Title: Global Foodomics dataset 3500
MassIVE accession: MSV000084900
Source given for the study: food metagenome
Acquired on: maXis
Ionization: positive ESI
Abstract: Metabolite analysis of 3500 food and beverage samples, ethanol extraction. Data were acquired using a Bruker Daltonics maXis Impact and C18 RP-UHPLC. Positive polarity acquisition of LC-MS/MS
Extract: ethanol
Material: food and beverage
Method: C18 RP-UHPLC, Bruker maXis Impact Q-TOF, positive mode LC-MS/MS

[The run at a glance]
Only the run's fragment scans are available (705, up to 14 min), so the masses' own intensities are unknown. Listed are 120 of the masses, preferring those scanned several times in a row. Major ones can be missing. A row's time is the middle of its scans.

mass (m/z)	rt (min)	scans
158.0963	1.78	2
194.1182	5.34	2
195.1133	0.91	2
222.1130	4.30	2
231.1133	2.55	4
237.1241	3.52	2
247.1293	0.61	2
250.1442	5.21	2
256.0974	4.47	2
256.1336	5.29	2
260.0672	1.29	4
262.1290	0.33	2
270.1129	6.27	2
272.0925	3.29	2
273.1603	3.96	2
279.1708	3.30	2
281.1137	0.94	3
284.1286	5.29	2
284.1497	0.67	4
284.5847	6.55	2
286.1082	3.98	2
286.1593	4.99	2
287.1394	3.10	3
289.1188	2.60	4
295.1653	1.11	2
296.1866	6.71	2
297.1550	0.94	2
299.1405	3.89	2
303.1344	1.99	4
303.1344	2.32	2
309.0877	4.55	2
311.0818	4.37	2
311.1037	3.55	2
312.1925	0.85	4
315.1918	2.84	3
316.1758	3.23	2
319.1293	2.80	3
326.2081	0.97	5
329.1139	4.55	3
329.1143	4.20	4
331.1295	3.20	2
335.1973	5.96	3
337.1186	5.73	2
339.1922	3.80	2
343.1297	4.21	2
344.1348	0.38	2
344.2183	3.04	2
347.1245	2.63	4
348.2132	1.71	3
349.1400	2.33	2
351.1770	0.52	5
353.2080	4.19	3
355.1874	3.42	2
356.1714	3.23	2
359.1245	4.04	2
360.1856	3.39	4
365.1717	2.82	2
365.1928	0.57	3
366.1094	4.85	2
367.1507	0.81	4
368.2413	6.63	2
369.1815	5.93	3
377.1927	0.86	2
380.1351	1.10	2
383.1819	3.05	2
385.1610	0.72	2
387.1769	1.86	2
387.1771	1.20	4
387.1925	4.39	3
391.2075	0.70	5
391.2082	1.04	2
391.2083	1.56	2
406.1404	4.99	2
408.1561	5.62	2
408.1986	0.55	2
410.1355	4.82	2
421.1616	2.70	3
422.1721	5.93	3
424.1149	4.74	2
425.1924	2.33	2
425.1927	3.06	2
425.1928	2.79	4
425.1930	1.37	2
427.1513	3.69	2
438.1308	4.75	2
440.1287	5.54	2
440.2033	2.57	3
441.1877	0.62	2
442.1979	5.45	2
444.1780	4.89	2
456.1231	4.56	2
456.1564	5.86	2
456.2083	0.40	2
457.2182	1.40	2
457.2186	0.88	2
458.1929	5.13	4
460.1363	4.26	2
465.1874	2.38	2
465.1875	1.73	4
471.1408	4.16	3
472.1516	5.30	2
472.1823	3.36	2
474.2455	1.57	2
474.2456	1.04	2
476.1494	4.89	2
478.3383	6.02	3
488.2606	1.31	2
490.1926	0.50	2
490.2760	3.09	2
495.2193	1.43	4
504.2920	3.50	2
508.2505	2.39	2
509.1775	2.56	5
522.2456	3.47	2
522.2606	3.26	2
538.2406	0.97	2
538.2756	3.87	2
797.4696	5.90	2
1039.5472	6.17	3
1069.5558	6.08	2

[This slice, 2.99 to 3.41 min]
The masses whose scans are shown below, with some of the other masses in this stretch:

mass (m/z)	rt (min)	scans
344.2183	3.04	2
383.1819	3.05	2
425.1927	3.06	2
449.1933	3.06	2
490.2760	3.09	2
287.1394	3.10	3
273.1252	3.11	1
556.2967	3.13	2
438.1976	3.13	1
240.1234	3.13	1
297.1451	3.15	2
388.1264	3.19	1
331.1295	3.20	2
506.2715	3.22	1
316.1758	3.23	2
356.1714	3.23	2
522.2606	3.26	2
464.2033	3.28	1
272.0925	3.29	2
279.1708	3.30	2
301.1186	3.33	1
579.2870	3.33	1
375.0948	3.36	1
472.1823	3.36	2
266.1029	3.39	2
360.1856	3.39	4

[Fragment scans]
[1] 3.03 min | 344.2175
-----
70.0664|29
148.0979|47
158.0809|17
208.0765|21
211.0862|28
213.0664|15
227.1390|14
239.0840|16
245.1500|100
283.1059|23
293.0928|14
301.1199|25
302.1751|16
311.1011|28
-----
Tentative composition C16H30N3O5+. This scan alone may not settle the call. Some main peaks are unassigned, so the spectrum may be mixed.

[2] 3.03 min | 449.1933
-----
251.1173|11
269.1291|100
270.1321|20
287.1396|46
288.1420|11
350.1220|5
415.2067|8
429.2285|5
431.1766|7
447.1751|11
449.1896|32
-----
Neutral losses: C6H10O5 to 287.1396, C6H12O6 to 269.1291. Fragment formulas: 287.1396 C16H19N2O3+, 269.1291 C16H17N2O2+. C22H29N2O8+; most likely C22H28N2O8 as [M+H]+. No structure assigned.

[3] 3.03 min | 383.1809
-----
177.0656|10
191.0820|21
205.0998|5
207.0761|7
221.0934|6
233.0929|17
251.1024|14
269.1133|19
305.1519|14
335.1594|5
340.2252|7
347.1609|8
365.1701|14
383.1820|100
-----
Neutral losses: H2O to 365.1701, 2 H2O to 347.1609. C18H27N2O7+; most likely C18H26N2O7 as [M+H]+. No structure assigned.

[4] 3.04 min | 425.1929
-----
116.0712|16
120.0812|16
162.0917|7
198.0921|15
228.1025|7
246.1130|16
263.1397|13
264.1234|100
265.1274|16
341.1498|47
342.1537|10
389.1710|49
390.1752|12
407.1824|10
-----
Assigned product ions: 389.1710 C20H25N2O6+, 341.1498 C19H21N2O4+, 264.1234 C14H18NO4+, 246.1130 C14H16NO3+, 120.0812 C8H10N+, 116.0712 C5H10NO2+. C20H29N2O8+; most likely C20H28N2O8 as [M+H]+. No structure assigned. Class: Carboxylic acids and derivatives.
Chance of each structure for C20H28N2O8 [M+H]+:
  O=C(CNC(Cc1ccccc1)C(=O)N1CCCC1C(=O)O)C(O)C(O)C(O)CO (in silico): 0.19
  O=C(O)C1CCCN1C(=O)C(Cc1ccccc1)NCC1(O)OC(CO)C(O)C1O (in silico): 0.04
  something else: 0.77

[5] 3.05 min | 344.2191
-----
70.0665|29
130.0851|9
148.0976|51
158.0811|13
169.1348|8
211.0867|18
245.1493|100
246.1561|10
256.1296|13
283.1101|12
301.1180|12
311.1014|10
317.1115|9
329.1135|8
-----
C16H30N3O5+; most likely C16H29N3O5 as [M+H]+. No structure assigned. Class: Carboxylic acids and derivatives.

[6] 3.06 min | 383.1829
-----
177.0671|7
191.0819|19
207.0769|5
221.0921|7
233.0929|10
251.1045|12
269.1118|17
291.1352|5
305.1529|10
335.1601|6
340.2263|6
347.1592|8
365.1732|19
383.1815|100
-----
Neutral losses: H2O to 365.1732. C18H27N2O7+; most likely C18H26N2O7 as [M+H]+. No structure assigned.

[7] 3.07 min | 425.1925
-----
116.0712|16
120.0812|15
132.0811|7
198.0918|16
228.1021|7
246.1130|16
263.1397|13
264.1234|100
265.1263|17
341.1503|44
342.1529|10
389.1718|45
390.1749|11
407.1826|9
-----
Assigned product ions: 389.1718 C20H25N2O6+, 341.1503 C19H21N2O4+, 264.1234 C14H18NO4+, 246.1130 C14H16NO3+. C20H29N2O8+; most likely C20H28N2O8 as [M+H]+. No structure assigned.
Chance of each structure for C20H28N2O8 [M+H]+:
  O=C(CNC(Cc1ccccc1)C(=O)N1CCCC1C(=O)O)C(O)C(O)C(O)CO (in silico): 0.19
  O=C(O)C1CCCN1C(=O)C(Cc1ccccc1)NCC1(O)OC(CO)C(O)C1O (in silico): 0.04
  something else: 0.77

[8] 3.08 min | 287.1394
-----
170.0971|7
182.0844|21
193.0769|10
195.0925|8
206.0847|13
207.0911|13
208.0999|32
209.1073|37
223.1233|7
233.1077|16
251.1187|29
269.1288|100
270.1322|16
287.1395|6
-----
Assigned product ions: 269.1288 C16H17N2O2+, 251.1187 C16H15N2O+, 209.1073 C14H13N2+. C16H19N2O3+; most likely C16H18N2O3 as [M+H]+. No structure assigned.
Chance of each structure for C16H18N2O3 [M+H]+:
  5-(9H-pyrido[3,4-b]indol-1-yl)pentane-1,2,5-triol, OCC(O)CCC(O)c1nccc2c1[nH]c1ccccc12 (in silico): 0.07
  CC(C(O)CO)C(O)c1nccc2c1[nH]c1ccccc12 (in silico): 0.05
  OCC(O)C(O)CCc1nccc2c1[nH]c1ccccc12 (in silico): 0.03
  something else: 0.85

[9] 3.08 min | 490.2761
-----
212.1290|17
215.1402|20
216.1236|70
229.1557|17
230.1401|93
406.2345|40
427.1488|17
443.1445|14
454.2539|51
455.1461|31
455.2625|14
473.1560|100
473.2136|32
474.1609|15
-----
Fragments: 230.1401 C11H20NO4+, 216.1236 C10H18NO4+. C22H40N3O9+; most likely C22H39N3O9 as [M+H]+. No structure assigned.

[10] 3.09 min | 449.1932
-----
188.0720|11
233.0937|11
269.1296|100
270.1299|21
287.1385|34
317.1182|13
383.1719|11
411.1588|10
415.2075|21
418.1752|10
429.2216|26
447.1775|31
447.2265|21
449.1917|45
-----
Neutral losses: C6H12O6 to 269.1296. Tentative composition C22H29N2O8+. This scan alone may not settle the call.

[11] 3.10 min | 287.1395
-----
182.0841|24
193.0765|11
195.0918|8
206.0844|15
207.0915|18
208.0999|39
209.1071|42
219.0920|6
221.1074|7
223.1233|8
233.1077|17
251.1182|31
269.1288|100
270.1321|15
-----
C16H19N2O3+; most likely C16H18N2O3 as [M+H]+. No structure assigned. Class: Harmala alkaloids.
Chance of each structure for C16H18N2O3 [M+H]+:
  5-(9H-pyrido[3,4-b]indol-1-yl)pentane-1,2,5-triol, OCC(O)CCC(O)c1nccc2c1[nH]c1ccccc12 (in silico): 0.07
  CC(C(O)CO)C(O)c1nccc2c1[nH]c1ccccc12 (in silico): 0.05
  OCC(O)C(O)CCc1nccc2c1[nH]c1ccccc12 (in silico): 0.03
  something else: 0.85

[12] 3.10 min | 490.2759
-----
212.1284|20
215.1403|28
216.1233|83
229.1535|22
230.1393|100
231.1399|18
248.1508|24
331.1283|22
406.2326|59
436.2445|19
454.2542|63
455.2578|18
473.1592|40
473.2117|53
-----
Neutral losses: 2 H2O to 454.2542, 3 H2O to 436.2445. Assigned product ions: 230.1393 C11H20NO4+, 216.1233 C10H18NO4+. C22H40N3O9+; most likely C22H39N3O9 as [M+H]+. No structure assigned. Class: Carboxylic acids and derivatives.

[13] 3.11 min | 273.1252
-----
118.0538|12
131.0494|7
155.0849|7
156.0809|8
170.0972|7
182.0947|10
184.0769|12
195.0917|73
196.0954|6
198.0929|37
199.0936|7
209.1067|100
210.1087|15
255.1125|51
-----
Neutral losses: C2H5NO2 to 198.0929. C15H17N2O3+; most likely C15H16N2O3 as [M+H]+. No structure assigned.

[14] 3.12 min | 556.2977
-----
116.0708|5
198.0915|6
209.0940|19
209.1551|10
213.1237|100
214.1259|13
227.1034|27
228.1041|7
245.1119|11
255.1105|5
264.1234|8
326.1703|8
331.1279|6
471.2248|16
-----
C25H42N5O9+; most likely C25H41N5O9 as [M+H]+. No structure assigned. This scan alone may not settle the call.
Chance of each structure for C25H41N5O9 [M+H]+:
  CC(=O)NC(C(=O)NC(C(=O)NC(C(=O)N1CCCC1C(=O)N1CCCC1C(=O)O)C(C)C)C(C)O)C(C)O (in silico): 0.17
  something else: 0.83

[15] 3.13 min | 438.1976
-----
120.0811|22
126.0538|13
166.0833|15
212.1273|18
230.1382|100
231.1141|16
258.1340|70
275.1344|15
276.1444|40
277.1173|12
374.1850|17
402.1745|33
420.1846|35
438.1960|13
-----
Neutral losses: C6H10O5 to 276.1444, C6H12O6 to 258.1340. Fragments with one fitting formula: 120.0811 C8H10N+. Possible markers: 120.0811 (phenylalanine immonium). No confident formula. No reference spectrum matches.

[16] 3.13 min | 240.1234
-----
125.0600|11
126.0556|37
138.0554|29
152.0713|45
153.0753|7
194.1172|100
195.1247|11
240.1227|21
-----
Fragment formulas: 194.1172 C11H16NO2+, 152.0713 C8H10NO2+, 126.0556 C6H8NO2+. C12H18NO4+; most likely C12H17NO4 as [M+H]+. No structure assigned. Class: Carboxylic acids and derivatives.
Chance of each structure for C12H17NO4 [M+H]+:
  Cc1c(O)c(=O)ccn1C(CC(C)C)C(=O)O: 0.14
  Cc1cc(O)cc(=O)n1C(CC(C)C)C(=O)O: 0.10
  CCC(C)C(C(=O)O)n1ccc(=O)c(O)c1C: 0.04
  something else: 0.72

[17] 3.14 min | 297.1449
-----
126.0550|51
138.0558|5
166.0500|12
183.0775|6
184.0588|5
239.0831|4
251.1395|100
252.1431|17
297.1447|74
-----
Neutral losses: CH2O2 to 251.1395. Tentative composition C14H21N2O5+. Class: Carboxylic acids and derivatives.

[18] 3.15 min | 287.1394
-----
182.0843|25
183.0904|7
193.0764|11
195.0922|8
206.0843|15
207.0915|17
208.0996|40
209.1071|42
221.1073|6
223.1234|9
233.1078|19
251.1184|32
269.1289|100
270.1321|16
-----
Fragments: 269.1289 C16H17N2O2+, 251.1184 C16H15N2O+, 233.1078 C16H13N2+, 209.1071 C14H13N2+, 207.0915 C14H11N2+, 193.0764 C13H9N2+. Ion formula C16H19N2O3+; adduct and structure open.

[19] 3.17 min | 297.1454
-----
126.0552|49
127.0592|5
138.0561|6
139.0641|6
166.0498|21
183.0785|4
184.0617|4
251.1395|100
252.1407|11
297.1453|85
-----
Neutral losses: CH2O2 to 251.1395. Assigned ions: 251.1395 C13H19N2O3+, 184.0617 C8H10NO4+, 166.0498 C8H8NO3+, 138.0561 C7H8NO2+, 126.0552 C6H8NO2+. Tentative composition C14H21N2O5+.

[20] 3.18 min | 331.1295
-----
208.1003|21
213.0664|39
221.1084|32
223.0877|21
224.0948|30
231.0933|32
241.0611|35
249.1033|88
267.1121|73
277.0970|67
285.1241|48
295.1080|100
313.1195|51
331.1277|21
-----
C17H19N2O5+; most likely C17H18N2O5 as [M+H]+. No structure assigned.

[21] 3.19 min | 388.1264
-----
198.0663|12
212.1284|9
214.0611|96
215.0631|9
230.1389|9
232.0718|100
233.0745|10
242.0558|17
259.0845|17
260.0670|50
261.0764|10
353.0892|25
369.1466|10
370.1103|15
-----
Neutral losses: H2O + NH3 to 353.0892, C5H7NO3 to 259.0845. No confident formula. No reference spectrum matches.

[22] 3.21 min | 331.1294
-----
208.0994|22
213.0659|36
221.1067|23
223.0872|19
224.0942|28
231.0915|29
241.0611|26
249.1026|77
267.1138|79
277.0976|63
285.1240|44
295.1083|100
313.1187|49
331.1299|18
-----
Assigned product ions: 313.1187 C17H17N2O4+, 295.1083 C17H15N2O3+, 285.1240 C16H17N2O3+, 277.0976 C17H13N2O2+, 267.1138 C16H15N2O2+, 249.1026 C16H13N2O+. C17H19N2O5+; most likely C17H18N2O5 as [M+H]+. No structure assigned. Class: Harmala alkaloids.

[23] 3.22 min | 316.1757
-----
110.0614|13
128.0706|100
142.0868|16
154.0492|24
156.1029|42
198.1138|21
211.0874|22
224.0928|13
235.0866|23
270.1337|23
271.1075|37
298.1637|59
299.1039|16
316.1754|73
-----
Neutral losses: C2H6O to 270.1337. Fragments with one fitting formula: 142.0868 C7H12NO2+, 128.0706 C6H10NO2+. No confident formula. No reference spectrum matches.

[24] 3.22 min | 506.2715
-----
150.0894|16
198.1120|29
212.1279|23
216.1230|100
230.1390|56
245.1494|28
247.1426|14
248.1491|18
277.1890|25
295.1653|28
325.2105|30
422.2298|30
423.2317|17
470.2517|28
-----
Neutral losses: 2 H2O to 470.2517. No confident formula. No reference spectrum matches.

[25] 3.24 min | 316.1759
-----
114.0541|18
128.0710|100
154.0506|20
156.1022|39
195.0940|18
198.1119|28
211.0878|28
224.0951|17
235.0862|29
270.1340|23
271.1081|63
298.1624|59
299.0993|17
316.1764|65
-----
Neutral losses: C2H6O to 270.1340. Fragments with one fitting formula: 156.1022 C8H14NO2+, 154.0506 C7H8NO3+, 128.0710 C6H10NO2+. No confident formula. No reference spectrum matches.

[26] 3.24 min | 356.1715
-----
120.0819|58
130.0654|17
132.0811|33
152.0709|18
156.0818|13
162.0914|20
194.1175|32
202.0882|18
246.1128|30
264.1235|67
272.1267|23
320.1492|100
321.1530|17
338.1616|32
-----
Fragment formulas: 338.1616 C17H24NO6+, 320.1492 C17H22NO5+, 264.1235 C14H18NO4+, 194.1175 C11H16NO2+, 132.0811 C9H10N+, 120.0819 C8H10N+. C17H26NO7+; most likely C17H25NO7 as [M+H]+. No structure assigned. Class: Carboxylic acids and derivatives.

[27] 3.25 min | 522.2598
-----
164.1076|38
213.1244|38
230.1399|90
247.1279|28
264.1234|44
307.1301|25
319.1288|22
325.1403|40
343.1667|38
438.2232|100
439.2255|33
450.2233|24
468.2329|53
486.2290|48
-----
Fragments with one fitting formula: 164.1076 C10H14NO+. No confident formula. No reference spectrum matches.

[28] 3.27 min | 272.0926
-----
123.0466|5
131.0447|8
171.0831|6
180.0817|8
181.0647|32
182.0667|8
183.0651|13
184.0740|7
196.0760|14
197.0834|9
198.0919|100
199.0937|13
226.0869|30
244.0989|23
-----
C15H14NO4+; most likely C15H13NO4 as [M+H]+. No structure assigned.

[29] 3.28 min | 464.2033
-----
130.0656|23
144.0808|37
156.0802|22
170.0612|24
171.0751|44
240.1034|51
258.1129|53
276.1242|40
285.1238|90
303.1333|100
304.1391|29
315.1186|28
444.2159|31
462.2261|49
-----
Fragment formulas: 315.1186 C13H19N2O7+, 285.1238 C16H17N2O3+, 276.1242 C15H18NO4+, 258.1129 C15H16NO3+, 240.1034 C15H14NO2+, 144.0808 C10H10N+. C22H30N3O8+; most likely C22H29N3O8 as [M+H]+. No structure assigned.
Chance of each structure for C22H29N3O8 [M+H]+:
  O=C(CNC(Cc1c[nH]c2ccccc12)C(=O)N1CCCC1C(=O)O)C(O)C(O)C(O)CO (in silico): 0.08
  NC(Cc1cn(C2OC(CO)C(O)C(O)C2O)c2ccccc12)C(=O)N1CCCC1C(=O)O (in silico): 0.03
  something else: 0.89

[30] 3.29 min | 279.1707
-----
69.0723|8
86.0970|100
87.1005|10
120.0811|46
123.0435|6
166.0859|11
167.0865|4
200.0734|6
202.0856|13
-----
[M+H]+ of C15H22N2O3; a weak lead is H-Leu-Phe-OH, CC(C)CC(N)C(=O)NC(Cc1ccccc1)C(=O)O or something close to it. Class: Carboxylic acids and derivatives. This scan alone may not settle the call.
Chance of each structure for C15H22N2O3 [M+H]+:
  H-Leu-Phe-OH, CC(C)CC(N)C(=O)NC(Cc1ccccc1)C(=O)O: 0.24
  H-Ile-Phe, CCC(C)C(N)C(=O)NC(Cc1ccccc1)C(=O)O: 0.08
  something else: 0.68

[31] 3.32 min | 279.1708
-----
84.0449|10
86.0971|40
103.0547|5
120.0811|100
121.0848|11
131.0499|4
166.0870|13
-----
Peaks explained: 120.0811 C8H10N+, 86.0971 C5H12N+. [M+H]+ of C15H22N2O3; a weak lead is H-Phe-Leu-OH, CC(C)CC(NC(=O)C(N)Cc1ccccc1)C(=O)O or something close to it. Class: Carboxylic acids and derivatives.

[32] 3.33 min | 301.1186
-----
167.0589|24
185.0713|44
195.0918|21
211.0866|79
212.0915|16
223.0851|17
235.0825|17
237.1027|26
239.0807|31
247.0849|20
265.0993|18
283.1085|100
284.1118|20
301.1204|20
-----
Neutral losses: H2O to 283.1085, CH2O2 + H2O to 237.1027. Fragments: 283.1085 C16H15N2O3+, 211.0866 C13H11N2O+, 185.0713 C11H9N2O+. [M+H]+ of C16H16N2O4; best candidate, uncertain: 3,4,5-trihydroxy-1-(9H-pyrido[3,4-b]indol-1-yl)pentan-1-one, O=C(CC(O)C(O)CO)c1nccc2c1[nH]c1ccccc12.
Chance of each structure for C16H16N2O4 [M+H]+:
  3,4,5-trihydroxy-1-(9H-pyrido[3,4-b]indol-1-yl)pentan-1-one, O=C(CC(O)C(O)CO)c1nccc2c1[nH]c1ccccc12: 0.50
  something else: 0.50

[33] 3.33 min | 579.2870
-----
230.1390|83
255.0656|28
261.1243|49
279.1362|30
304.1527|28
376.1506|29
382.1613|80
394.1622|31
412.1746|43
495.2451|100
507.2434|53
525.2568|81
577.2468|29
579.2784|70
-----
Neutral losses: 3 H2O to 525.2568. No confident formula. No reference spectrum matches.

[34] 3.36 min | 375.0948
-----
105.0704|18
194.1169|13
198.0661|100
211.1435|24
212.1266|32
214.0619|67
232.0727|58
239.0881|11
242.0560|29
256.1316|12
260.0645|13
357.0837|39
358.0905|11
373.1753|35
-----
Neutral losses: H2O to 357.0837. Fragments with one fitting formula: 105.0704 C8H9+. Ranked ion formulas (unconfirmed): C16H15N4O7+ 0.11. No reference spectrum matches.

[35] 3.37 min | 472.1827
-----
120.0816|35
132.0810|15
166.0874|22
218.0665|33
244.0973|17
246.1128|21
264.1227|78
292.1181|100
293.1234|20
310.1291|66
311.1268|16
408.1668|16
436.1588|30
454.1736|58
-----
Assigned product ions: 310.1291 C15H20NO6+, 292.1181 C15H18NO5+, 246.1128 C14H16NO3+, 218.0665 C8H12NO6+, 166.0874 C9H12NO2+, 120.0816 C8H10N+. Ion formula C21H30NO11+; adduct and structure open.

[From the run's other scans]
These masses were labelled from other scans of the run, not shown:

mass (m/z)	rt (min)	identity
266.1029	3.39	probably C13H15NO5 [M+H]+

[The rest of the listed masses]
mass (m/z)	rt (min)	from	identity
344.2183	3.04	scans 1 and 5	probably C16H29N3O5 [M+H]+
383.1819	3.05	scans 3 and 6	probably C18H26N2O7 [M+H]+
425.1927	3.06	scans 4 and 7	probably C20H28N2O8 [M+H]+
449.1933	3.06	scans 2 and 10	probably C22H28N2O8 [M+H]+
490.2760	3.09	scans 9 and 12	probably C22H39N3O9 [M+H]+
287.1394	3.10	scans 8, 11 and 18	probably C16H18N2O3 [M+H]+
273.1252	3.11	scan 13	probably C15H16N2O3 [M+H]+
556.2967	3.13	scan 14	probably C25H41N5O9 [M+H]+
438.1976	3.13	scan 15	no label
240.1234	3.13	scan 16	probably C12H17NO4 [M+H]+
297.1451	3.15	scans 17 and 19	tentatively C14H21N2O5+
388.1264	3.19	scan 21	no label
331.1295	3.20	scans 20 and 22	probably C17H18N2O5 [M+H]+
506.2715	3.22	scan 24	no label
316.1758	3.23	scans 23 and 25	no label
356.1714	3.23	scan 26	probably C17H25NO7 [M+H]+
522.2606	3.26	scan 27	no label
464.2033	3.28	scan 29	probably C22H29N3O8 [M+H]+
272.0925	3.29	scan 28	probably C15H13NO4 [M+H]+
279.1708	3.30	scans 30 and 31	tentatively H-Leu-Phe-OH or an isomer, C15H22N2O3 [M+H]+
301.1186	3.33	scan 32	tentatively 3,4,5-trihydroxy-1-(9H-pyrido[3,4-b]indol-1-yl)pentan-1-one, C16H16N2O4 [M+H]+
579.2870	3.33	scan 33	no label
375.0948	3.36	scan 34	no label
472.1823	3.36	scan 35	C21H30NO11+
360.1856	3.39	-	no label